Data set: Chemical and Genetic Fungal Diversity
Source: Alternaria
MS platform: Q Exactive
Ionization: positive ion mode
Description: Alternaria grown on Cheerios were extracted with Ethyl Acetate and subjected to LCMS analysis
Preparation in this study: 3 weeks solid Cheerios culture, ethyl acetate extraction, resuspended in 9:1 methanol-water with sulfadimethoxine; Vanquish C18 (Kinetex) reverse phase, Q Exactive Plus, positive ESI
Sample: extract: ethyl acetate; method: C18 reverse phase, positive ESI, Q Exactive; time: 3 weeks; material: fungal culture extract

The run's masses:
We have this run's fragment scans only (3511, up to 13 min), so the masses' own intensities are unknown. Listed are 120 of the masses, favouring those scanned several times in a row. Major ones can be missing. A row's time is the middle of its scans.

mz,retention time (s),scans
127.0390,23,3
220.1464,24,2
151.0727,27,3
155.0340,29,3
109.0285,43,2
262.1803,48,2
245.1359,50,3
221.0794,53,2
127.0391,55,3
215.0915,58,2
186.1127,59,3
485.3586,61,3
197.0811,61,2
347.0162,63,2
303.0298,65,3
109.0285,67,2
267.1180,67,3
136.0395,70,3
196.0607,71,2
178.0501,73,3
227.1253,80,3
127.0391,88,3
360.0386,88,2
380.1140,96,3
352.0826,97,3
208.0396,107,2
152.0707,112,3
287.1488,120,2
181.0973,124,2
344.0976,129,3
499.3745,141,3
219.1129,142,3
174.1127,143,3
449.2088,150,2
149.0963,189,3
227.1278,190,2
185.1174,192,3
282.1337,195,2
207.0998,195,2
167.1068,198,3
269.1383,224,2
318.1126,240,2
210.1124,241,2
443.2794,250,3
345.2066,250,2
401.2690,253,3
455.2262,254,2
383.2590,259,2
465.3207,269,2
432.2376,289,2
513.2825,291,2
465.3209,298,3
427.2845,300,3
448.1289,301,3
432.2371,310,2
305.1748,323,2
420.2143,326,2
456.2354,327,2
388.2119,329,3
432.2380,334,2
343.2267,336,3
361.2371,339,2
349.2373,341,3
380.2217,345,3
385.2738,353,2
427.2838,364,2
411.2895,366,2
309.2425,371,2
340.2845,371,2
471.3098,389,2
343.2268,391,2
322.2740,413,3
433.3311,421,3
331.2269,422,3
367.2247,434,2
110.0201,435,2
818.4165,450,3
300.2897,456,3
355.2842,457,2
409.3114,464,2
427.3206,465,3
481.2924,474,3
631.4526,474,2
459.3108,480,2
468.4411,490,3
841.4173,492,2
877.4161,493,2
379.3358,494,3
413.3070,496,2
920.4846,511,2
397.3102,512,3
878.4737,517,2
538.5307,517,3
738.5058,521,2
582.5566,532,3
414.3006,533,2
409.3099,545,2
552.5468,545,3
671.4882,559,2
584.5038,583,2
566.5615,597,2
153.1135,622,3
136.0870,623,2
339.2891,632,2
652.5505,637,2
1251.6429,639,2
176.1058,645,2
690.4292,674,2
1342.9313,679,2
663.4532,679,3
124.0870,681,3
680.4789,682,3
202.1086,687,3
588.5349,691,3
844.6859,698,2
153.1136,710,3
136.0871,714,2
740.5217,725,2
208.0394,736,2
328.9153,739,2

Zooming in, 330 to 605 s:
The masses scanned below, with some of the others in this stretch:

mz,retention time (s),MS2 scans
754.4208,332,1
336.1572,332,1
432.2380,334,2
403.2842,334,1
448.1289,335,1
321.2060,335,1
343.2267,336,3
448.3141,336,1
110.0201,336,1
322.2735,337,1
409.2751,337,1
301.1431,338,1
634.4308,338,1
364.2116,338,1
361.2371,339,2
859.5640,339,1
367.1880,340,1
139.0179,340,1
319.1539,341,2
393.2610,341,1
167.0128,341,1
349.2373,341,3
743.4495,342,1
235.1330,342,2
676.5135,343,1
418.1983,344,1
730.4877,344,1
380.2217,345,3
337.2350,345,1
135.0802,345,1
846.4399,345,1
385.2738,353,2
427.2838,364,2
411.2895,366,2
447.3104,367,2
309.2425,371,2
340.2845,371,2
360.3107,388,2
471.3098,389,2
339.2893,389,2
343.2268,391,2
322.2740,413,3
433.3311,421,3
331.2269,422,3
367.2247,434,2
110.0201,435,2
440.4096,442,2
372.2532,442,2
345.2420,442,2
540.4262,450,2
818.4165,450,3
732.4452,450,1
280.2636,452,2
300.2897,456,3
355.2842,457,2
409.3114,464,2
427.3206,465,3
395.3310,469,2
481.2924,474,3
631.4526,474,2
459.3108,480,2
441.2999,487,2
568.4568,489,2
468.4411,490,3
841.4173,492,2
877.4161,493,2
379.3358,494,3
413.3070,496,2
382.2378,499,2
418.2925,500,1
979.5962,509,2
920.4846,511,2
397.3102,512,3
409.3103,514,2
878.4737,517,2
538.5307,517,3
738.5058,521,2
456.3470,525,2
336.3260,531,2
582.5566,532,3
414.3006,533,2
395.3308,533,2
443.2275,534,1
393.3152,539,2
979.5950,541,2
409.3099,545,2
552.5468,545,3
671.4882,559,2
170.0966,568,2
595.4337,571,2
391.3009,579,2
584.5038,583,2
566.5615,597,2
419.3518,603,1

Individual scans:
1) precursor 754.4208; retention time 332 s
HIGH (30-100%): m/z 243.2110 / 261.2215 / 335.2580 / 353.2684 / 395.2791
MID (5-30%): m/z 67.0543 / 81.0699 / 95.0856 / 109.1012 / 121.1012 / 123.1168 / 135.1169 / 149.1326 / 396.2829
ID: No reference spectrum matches. No formula scored well. Low-mass fragments fit 149.1326 C11H17+, 135.1169 C10H15+, 123.1168 C9H15+, 109.1012 C8H13+, 95.0856 C7H11+, 81.0699 C6H9+, 67.0543 C5H7+.

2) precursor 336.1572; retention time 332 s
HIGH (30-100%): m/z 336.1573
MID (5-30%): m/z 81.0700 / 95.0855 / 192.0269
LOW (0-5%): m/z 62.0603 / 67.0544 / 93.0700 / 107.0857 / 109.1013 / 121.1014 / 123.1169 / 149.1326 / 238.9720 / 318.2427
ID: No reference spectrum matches. No formula scored well. Low-mass fragments fit 149.1326 C11H17+, 123.1169 C9H15+, 109.1013 C8H13+, 107.0857 C8H11+, 95.0855 C7H11+, 93.0700 C7H9+, 81.0700 C6H9+, 67.0544 C5H7+, 62.0603 C2H8NO+.

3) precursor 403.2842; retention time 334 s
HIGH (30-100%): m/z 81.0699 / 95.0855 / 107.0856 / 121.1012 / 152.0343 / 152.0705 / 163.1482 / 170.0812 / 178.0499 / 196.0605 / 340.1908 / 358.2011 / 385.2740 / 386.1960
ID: Composition C25H39O4+; not identified further. Estimated probability 1.00.
Annotated peaks:
- m/z 385.2740 C25H37O3+ (H2O lost)
- m/z 163.1482 C12H19+
- m/z 107.0856 C8H11+
- m/z 95.0855 C7H11+
- m/z 81.0699 C6H9+

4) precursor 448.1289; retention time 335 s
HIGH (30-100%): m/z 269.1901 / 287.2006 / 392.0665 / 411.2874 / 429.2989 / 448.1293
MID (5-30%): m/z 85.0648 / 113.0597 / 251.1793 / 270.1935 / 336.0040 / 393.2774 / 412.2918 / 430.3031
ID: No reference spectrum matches. No formula scored well. Neutral losses: C4H8 to 392.0665. Low-mass fragments fit 113.0597 C6H9O2+, 85.0648 C5H9O+.

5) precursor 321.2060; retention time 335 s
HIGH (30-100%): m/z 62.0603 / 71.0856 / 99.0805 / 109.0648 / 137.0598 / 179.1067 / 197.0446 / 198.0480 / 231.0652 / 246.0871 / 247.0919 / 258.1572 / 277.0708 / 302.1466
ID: Ion formula probably C19H29O4+. Estimated probability 0.63.
Annotated peaks:
- m/z 179.1067 C11H15O2+
- m/z 137.0598 C8H9O2+
- m/z 109.0648 C7H9O+
- m/z 99.0805 C6H11O+
- m/z 71.0856 C5H11+

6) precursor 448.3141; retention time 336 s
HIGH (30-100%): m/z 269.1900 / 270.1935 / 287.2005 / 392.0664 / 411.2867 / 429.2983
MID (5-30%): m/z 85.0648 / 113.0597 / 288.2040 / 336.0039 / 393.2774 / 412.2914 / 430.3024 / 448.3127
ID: Ion formula probably C27H43O5+. The selected precursor is its M+1 isotope peak.

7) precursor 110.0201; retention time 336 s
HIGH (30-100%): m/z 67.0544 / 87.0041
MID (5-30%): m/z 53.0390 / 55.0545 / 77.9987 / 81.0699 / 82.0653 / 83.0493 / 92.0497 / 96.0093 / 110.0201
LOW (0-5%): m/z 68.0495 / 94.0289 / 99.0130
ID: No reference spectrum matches. No formula scored well.

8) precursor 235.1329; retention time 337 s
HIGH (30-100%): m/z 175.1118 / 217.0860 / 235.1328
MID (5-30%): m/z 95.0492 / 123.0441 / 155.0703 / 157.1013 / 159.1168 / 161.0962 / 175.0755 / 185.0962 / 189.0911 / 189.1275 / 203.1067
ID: Composition C14H19O3+; not identified further. Estimated probability 0.99.
Annotated peaks:
- m/z 235.1328 C14H19O3+ precursor
- m/z 203.1067 C13H15O2+ (CH4O lost)
- m/z 189.1275 C13H17O+ (CH2O2 lost)
- m/z 189.0911 C12H13O2+ (C2H6O lost)
- m/z 185.0962 C13H13O+
- m/z 175.1118 C12H15O+ (C2H4O2 lost)
- m/z 175.0755 C11H11O2+ (C3H8O lost)
- m/z 161.0962 C11H13O+ (C3H6O2 lost)
- m/z 159.1168 C12H15+ (C2H4O3 lost)
- m/z 157.1013 C12H13+ (C2H6O3 lost)
- m/z 155.0703 C8H11O3+ (C6H8 lost)
- m/z 123.0441 C7H7O2+
- m/z 95.0492 C6H7O+
Structure candidates for C14H18O3 [M+H]+, most likely first:
- 4-but-2-en-2-yl-3-methoxy-2,6-dimethyl-7aH-furo[2,3-b]pyran, CC=C(C)C1=C2C(OC)=C(C)OC2OC(C)=C1, p=0.07
- COC12OC(=O)C=C1CCC1CCC2C=C1C, p=0.03
- other, p=0.90

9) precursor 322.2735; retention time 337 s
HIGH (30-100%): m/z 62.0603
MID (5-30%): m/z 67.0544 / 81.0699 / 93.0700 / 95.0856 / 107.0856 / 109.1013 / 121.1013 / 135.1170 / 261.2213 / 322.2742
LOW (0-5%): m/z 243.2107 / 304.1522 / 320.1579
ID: Tentatively the lipid NAE 18:3 (C20H35NO2, [M+H]+). Estimated probability 0.97.
Annotated peaks:
- m/z 322.2742 C20H36NO2+ precursor
- m/z 261.2213 C18H29O+ (C2H7NO lost)
- m/z 243.2107 C18H27+
- m/z 135.1170 C10H15+
- m/z 109.1013 C8H13+
- m/z 107.0856 C8H11+
- m/z 95.0856 C7H11+
- m/z 93.0700 C7H9+
- m/z 81.0699 C6H9+
- m/z 67.0544 C5H7+
- m/z 62.0603 C2H8NO+

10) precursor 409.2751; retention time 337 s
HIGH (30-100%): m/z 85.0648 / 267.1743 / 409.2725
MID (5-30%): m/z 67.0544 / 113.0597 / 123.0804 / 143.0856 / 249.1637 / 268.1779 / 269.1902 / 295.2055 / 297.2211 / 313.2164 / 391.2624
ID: Ion formula probably C27H37O3+. Estimated probability 0.55.
Annotated peaks:
- m/z 409.2725 C27H37O3+ precursor
- m/z 391.2624 C27H35O2+ (H2O lost)
- m/z 313.2164 C21H29O2+ (C6H8O lost)
- m/z 297.2211 C21H29O+
- m/z 295.2055 C21H27O+
- m/z 269.1902 C19H25O+
- m/z 267.1743 C19H23O+
- m/z 249.1637 C19H21+
- m/z 143.0856 C11H11+
- m/z 123.0804 C8H11O+
- m/z 113.0597 C6H9O2+
- m/z 85.0648 C5H9O+
- m/z 67.0544 C5H7+

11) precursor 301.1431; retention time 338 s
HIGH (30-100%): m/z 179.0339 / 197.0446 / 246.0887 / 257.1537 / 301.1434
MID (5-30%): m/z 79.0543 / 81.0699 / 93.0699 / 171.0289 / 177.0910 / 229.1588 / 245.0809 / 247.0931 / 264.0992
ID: Ion formula probably C18H21O4+. Estimated probability 0.78.
Annotated peaks:
- m/z 301.1434 C18H21O4+ precursor
- m/z 257.1537 C17H21O2+ (CO2 lost)
- m/z 246.0887 C14H14O4+•
- m/z 245.0809 C14H13O4+ (C4H8 lost)
- m/z 229.1588 C16H21O+ (C2O3 lost)
- m/z 179.0339 C9H7O4+
- m/z 177.0910 C11H13O2+
- m/z 93.0699 C7H9+
- m/z 81.0699 C6H9+
- m/z 79.0543 C6H7+

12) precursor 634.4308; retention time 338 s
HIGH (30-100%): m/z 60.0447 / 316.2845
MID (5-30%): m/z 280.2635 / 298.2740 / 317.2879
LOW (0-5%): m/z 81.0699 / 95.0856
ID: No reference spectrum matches. Candidate ion formulas, none certain: C36H60NO8+ 0.74. If C36H60NO8+: assigned ions: 316.2845 C18H38NO3+, 298.2740 C18H36NO2+, 280.2635 C18H34NO+, 95.0856 C7H11+, 60.0447 C2H6NO+.

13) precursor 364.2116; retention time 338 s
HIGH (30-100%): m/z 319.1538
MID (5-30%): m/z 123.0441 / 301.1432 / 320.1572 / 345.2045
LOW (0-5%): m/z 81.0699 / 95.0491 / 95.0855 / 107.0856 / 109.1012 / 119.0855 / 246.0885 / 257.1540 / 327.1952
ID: Ion formula probably C20H30NO5+. Estimated probability 0.63.
Annotated peaks:
- m/z 319.1538 C18H23O5+ (C2H7N lost)
- m/z 301.1432 C18H21O4+
- m/z 257.1540 C17H21O2+
- m/z 123.0441 C7H7O2+
- m/z 109.1012 C8H13+
- m/z 95.0855 C7H11+
- m/z 95.0491 C6H7O+
- m/z 81.0699 C6H9+

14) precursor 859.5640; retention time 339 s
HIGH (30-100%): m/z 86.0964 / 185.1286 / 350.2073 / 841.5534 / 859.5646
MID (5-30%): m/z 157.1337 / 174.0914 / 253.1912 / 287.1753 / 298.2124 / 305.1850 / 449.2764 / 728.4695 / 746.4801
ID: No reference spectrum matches. No formula scored well. Neutral losses: H2O to 841.5534. Low-mass fragments fit 157.1337 C8H17N2O+, 86.0964 C5H12N+.

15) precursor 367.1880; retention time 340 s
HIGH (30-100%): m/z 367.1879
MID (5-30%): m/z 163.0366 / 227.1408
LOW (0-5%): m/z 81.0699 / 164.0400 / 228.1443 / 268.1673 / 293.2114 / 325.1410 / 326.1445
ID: Likely formula C21H28O4 ([M+Na]+, ion C21H28NaO4+). Estimated probability 0.89.
Annotated peaks:
- m/z 367.1879 C21H28NaO4+ precursor
- m/z 325.1410 C18H22NaO4+ (C3H6 lost)
- m/z 227.1408 C14H20NaO+
- m/z 163.0366 C7H8NaO3+
Structure candidates for C21H28O4 [M+Na]+, most likely first:
- CC1CC(=O)C2=C(O1)OC1(C)CCC3C(C)(C)C=CC(=O)C3(C)C1C2, p=0.16
- CC1CC2=C(CC3C(C)(CCC4C(C)(C)C=CC(=O)C43C)O2)C(=O)O1, p=0.09
- CC(C=O)=CCCC(C)C1=CCC2(C)OC3=C(CC12)C(=O)CCC3O, p=0.05
- other, p=0.70

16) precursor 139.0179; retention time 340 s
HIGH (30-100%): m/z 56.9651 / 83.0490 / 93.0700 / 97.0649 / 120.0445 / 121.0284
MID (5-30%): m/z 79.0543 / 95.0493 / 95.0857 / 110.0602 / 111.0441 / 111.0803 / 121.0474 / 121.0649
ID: Reads as calcium adduct ion (CaC4H7N2O+). A better scan would help confirm this. Estimated probability 0.77.

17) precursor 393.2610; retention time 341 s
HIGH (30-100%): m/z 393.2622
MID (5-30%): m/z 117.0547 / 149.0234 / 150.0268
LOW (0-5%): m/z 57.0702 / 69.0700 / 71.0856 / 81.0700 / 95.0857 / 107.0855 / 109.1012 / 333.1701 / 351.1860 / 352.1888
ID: Likely formula C21H38O5 ([M+Na]+, ion C21H38NaO5+). This ion alone may not settle the call. Estimated probability 0.72.
Annotated peaks:
- m/z 393.2622 C21H38NaO5+ precursor
- m/z 117.0547 C5H9O3+
- m/z 109.1012 C8H13+
- m/z 107.0855 C8H11+
- m/z 95.0857 C7H11+
- m/z 81.0700 C6H9+
- m/z 71.0856 C5H11+
- m/z 69.0700 C5H9+
- m/z 57.0702 C4H9+

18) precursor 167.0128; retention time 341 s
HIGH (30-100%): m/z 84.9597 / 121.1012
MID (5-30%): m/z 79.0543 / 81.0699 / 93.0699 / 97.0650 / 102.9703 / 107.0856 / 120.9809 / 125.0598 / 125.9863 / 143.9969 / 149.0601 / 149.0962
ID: Reads as calcium adduct ion (CaC5H7N2O2+). A better scan would help confirm this. Estimated probability 0.87.

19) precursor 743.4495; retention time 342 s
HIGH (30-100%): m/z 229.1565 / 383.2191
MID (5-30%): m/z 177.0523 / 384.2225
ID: Ion formula probably C44H64NaO8+. Estimated probability 0.81.
Annotated peaks:
- m/z 383.2191 C22H32NaO4+
- m/z 229.1565 C14H22NaO+
- m/z 177.0523 C8H10NaO3+

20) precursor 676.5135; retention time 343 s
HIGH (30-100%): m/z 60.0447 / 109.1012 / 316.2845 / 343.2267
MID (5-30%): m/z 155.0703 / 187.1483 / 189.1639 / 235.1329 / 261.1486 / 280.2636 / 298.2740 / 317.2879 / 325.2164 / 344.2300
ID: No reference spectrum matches. Candidate ion formulas, none certain: C40H70NO7+ 0.54. Top candidate: [M+H]+ of C40H69NO7. If C40H70NO7+: fragments: 343.2267 C22H31O3+, 325.2164 C22H29O2+, 316.2845 C18H38NO3+, 298.2740 C18H36NO2+, 280.2636 C18H34NO+, 261.1486 C16H21O3+, 235.1329 C14H19O3+, 189.1639 C14H21+, 187.1483 C14H19+, 155.0703 C8H11O3+, 109.1012 C8H13+, 60.0447 C2H6NO+.

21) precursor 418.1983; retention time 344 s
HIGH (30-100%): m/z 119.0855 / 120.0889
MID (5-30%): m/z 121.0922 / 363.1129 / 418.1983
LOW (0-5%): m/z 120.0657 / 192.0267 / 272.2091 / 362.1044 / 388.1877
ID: Ion formula probably C24H29NNaO4+. This ion alone may not settle the call. Estimated probability 0.85.
Annotated peaks:
- m/z 418.1983 C24H29NNaO4+ precursor
- m/z 119.0855 C9H11+

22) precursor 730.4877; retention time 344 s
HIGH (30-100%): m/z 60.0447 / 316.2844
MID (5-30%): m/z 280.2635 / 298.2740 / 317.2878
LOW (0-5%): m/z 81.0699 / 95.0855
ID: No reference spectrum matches. Candidate ion formulas, none certain: C42H68NO9+ 0.34. Low-mass fragments fit 60.0447 C2H6NO+.

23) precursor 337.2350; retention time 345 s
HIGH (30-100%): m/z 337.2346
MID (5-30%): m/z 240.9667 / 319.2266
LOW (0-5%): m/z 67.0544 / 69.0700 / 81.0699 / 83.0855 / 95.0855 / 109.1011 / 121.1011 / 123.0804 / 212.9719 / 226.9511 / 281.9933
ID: Ion formula probably C18H34NaO4+.

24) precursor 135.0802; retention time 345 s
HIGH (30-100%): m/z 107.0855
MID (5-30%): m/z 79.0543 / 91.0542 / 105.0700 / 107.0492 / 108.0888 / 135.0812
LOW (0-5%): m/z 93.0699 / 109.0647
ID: Likely formula C9H10O ([M+H]+, ion C9H11O+). Estimated probability 0.88. Likely class: Benzene and substituted derivatives.
Annotated peaks:
- m/z 135.0812 C9H11O+ precursor
- m/z 109.0647 C7H9O+ (C2H2 lost)
- m/z 107.0855 C8H11+ (CO lost)
- m/z 107.0492 C7H7O+ (C2H4 lost)
- m/z 105.0700 C8H9+ (CH2O lost)
- m/z 93.0699 C7H9+ (C2H2O lost)
- m/z 91.0542 C7H7+ (C2H4O lost)
- m/z 79.0543 C6H7+ (C3H4O lost)
Structure candidates for C9H10O [M+H]+, most likely first:
- 3,4-Dimethylbenzaldehyde, Cc1ccc(C=O)cc1C, p=0.15
- 2,4-Dimethylbenzaldehyde, Cc1ccc(C=O)c(C)c1, p=0.07
- 3,5-Dimethylbenzaldehyde, Cc1cc(C)cc(C=O)c1, p=0.04
- other, p=0.74

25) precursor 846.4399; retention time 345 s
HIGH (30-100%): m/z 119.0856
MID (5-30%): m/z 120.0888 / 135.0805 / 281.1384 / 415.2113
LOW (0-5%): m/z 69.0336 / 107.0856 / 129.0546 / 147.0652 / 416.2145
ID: Ion formula probably C48H64NO12+. This ion alone may not settle the call. Estimated probability 0.62.
Annotated peaks:
- m/z 415.2113 C24H31O6+
- m/z 281.1384 C15H21O5+
- m/z 135.0805 C9H11O+
- m/z 119.0856 C9H11+

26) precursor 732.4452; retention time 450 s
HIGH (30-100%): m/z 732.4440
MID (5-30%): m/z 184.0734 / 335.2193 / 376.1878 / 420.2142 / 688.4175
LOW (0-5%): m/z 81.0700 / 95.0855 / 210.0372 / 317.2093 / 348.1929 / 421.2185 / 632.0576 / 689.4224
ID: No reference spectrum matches. No formula scored well. Low-mass fragments fit 95.0855 C7H11+, 81.0700 C6H9+.

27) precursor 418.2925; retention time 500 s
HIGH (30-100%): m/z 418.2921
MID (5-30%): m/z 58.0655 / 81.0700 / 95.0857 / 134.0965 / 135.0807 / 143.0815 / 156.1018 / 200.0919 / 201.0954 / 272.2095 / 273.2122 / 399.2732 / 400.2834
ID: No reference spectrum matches. Candidate ion formulas, none certain: C20H40N3O6+ 0.28. Low-mass fragments fit 156.1018 C8H14NO2+, 143.0815 C6H11N2O2+, 135.0807 C9H11O+, 134.0965 C9H12N+, 95.0857 C7H11+, 81.0700 C6H9+, 58.0655 C3H8N+.

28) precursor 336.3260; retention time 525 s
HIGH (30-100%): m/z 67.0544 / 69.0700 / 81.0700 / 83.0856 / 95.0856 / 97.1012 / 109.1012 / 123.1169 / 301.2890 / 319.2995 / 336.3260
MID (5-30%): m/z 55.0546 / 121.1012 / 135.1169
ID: Likely formula C22H41NO ([M+H]+, ion C22H42NO+). Estimated probability 0.93.
Annotated peaks:
- m/z 336.3260 C22H42NO+ precursor
- m/z 319.2995 C22H39O+ (NH3 lost)
- m/z 301.2890 C22H37+ (H2O + NH3 lost)
- m/z 135.1169 C10H15+
- m/z 123.1169 C9H15+
- m/z 109.1012 C8H13+
- m/z 97.1012 C7H13+
- m/z 95.0856 C7H11+
- m/z 83.0856 C6H11+
- m/z 81.0700 C6H9+
- m/z 69.0700 C5H9+
- m/z 67.0544 C5H7+
- m/z 55.0546 C4H7+

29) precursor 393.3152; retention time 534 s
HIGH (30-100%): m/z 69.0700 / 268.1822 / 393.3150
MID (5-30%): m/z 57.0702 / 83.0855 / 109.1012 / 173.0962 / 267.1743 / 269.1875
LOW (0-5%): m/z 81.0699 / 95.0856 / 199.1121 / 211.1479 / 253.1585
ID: Composition C28H41O+; not identified further. Estimated probability 0.95.
Annotated peaks:
- m/z 393.3150 C28H41O+ precursor
- m/z 268.1822 C19H24O+•
- m/z 267.1743 C19H23O+
- m/z 253.1585 C18H21O+
- m/z 211.1479 C16H19+
- m/z 199.1121 C14H15O+
- m/z 173.0962 C12H13O+
- m/z 109.1012 C8H13+
- m/z 95.0856 C7H11+
- m/z 83.0855 C6H11+
- m/z 81.0699 C6H9+
- m/z 69.0700 C5H9+
- m/z 57.0702 C4H9+

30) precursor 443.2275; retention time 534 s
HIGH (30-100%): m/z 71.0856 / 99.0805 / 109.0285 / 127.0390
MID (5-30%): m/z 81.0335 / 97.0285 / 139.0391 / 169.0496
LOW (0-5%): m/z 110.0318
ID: Composition C22H35O9+; not identified further. Estimated probability 0.97.
Annotated peaks:
- m/z 169.0496 C8H9O4+
- m/z 139.0391 C7H7O3+
- m/z 127.0390 C6H7O3+
- m/z 109.0285 C6H5O2+
- m/z 99.0805 C6H11O+
- m/z 97.0285 C5H5O2+
- m/z 81.0335 C5H5O+
- m/z 71.0856 C5H11+

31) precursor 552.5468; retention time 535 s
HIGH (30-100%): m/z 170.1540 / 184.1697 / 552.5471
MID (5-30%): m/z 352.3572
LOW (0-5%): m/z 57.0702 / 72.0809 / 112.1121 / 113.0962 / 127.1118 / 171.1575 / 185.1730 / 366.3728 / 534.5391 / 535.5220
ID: Ion formula probably C34H70N3O2+. Estimated probability 0.59.
Annotated peaks:
- m/z 552.5471 C34H70N3O2+ precursor
- m/z 366.3728 C24H48NO+
- m/z 352.3572 C23H46NO+
- m/z 184.1697 C11H22NO+
- m/z 170.1540 C10H20NO+
- m/z 127.1118 C8H15O+
- m/z 72.0809 C4H10N+
- m/z 57.0702 C4H9+

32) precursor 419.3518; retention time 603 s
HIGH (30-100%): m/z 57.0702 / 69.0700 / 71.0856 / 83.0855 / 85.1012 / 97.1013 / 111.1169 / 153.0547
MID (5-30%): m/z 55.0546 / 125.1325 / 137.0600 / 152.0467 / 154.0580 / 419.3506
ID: Likely formula C27H46O3 ([M+H]+, ion C27H47O3+). A better scan would help confirm this. Estimated probability 0.77.
Annotated peaks:
- m/z 419.3506 C27H47O3+ precursor
- m/z 153.0547 C8H9O3+
- m/z 152.0467 C8H8O3+•
- m/z 137.0600 C8H9O2+
- m/z 125.1325 C9H17+
- m/z 111.1169 C8H15+
- m/z 97.1013 C7H13+
- m/z 85.1012 C6H13+
- m/z 83.0855 C6H11+
- m/z 71.0856 C5H11+
- m/z 69.0700 C5H9+
- m/z 57.0702 C4H9+
- m/z 55.0546 C4H7+

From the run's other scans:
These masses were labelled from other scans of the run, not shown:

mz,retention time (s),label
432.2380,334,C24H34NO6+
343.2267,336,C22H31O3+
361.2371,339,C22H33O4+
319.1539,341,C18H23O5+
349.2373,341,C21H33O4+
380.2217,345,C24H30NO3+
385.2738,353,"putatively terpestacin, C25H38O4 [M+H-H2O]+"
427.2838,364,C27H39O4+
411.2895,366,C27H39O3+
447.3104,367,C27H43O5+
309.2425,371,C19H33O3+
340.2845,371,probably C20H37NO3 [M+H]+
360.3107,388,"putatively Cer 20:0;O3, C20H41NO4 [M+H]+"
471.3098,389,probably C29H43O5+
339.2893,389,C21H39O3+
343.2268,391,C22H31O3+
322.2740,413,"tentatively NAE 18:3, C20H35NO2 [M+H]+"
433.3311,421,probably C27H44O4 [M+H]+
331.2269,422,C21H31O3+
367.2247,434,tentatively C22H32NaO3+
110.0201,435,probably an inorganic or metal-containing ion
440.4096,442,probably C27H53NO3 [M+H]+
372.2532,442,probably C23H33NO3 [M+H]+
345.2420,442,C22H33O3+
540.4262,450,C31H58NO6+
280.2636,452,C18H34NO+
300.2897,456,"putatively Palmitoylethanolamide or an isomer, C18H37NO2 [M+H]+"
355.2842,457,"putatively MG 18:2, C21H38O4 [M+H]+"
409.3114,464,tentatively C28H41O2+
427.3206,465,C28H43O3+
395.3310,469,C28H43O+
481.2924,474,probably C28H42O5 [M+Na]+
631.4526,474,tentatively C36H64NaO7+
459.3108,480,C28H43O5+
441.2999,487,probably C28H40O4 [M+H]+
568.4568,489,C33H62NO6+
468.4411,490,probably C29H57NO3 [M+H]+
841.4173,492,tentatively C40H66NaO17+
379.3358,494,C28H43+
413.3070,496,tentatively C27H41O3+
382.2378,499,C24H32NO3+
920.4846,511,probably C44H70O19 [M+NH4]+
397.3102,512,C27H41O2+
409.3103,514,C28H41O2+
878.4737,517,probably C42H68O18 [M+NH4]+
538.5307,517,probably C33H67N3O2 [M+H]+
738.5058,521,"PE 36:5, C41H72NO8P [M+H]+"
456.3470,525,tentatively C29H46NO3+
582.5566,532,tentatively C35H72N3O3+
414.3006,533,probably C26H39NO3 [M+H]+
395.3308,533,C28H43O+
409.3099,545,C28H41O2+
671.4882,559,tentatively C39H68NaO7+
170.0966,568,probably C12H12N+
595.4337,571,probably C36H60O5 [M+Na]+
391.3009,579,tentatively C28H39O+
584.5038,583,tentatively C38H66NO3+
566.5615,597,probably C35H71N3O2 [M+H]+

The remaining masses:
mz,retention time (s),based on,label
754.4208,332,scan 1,unlabelled
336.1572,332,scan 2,unlabelled
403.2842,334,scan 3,C25H39O4+
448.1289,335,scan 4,unlabelled
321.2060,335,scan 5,tentatively C19H29O4+
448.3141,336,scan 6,perhaps an isotope peak of C27H43O5+
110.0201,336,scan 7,unlabelled
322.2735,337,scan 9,"tentatively NAE 18:3, C20H35NO2 [M+H]+"
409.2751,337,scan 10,tentatively C27H37O3+
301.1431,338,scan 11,tentatively C18H21O4+
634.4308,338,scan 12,unlabelled
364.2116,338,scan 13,tentatively C20H30NO5+
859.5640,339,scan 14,unlabelled
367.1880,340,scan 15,probably C21H28O4 [M+Na]+
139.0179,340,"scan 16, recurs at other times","probably a calcium adduct ion (perhaps background, or a peak's tail)"
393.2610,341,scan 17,probably C21H38O5 [M+Na]+
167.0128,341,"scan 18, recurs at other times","probably a calcium adduct ion (perhaps background, or a peak's tail)"
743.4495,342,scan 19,tentatively C44H64NaO8+
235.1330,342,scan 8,C14H19O3+
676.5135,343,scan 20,unlabelled
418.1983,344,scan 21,tentatively C24H29NNaO4+
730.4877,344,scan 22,unlabelled
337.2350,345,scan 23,tentatively C18H34NaO4+
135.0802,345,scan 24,probably C9H10O [M+H]+
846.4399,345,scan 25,tentatively C48H64NO12+
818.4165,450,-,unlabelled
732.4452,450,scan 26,unlabelled
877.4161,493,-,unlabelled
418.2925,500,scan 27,unlabelled
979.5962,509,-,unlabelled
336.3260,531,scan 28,probably C22H41NO [M+H]+
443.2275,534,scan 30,C22H35O9+
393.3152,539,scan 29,C28H41O+
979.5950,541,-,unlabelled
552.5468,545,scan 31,tentatively C34H70N3O2+
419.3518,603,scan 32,probably C27H46O3 [M+H]+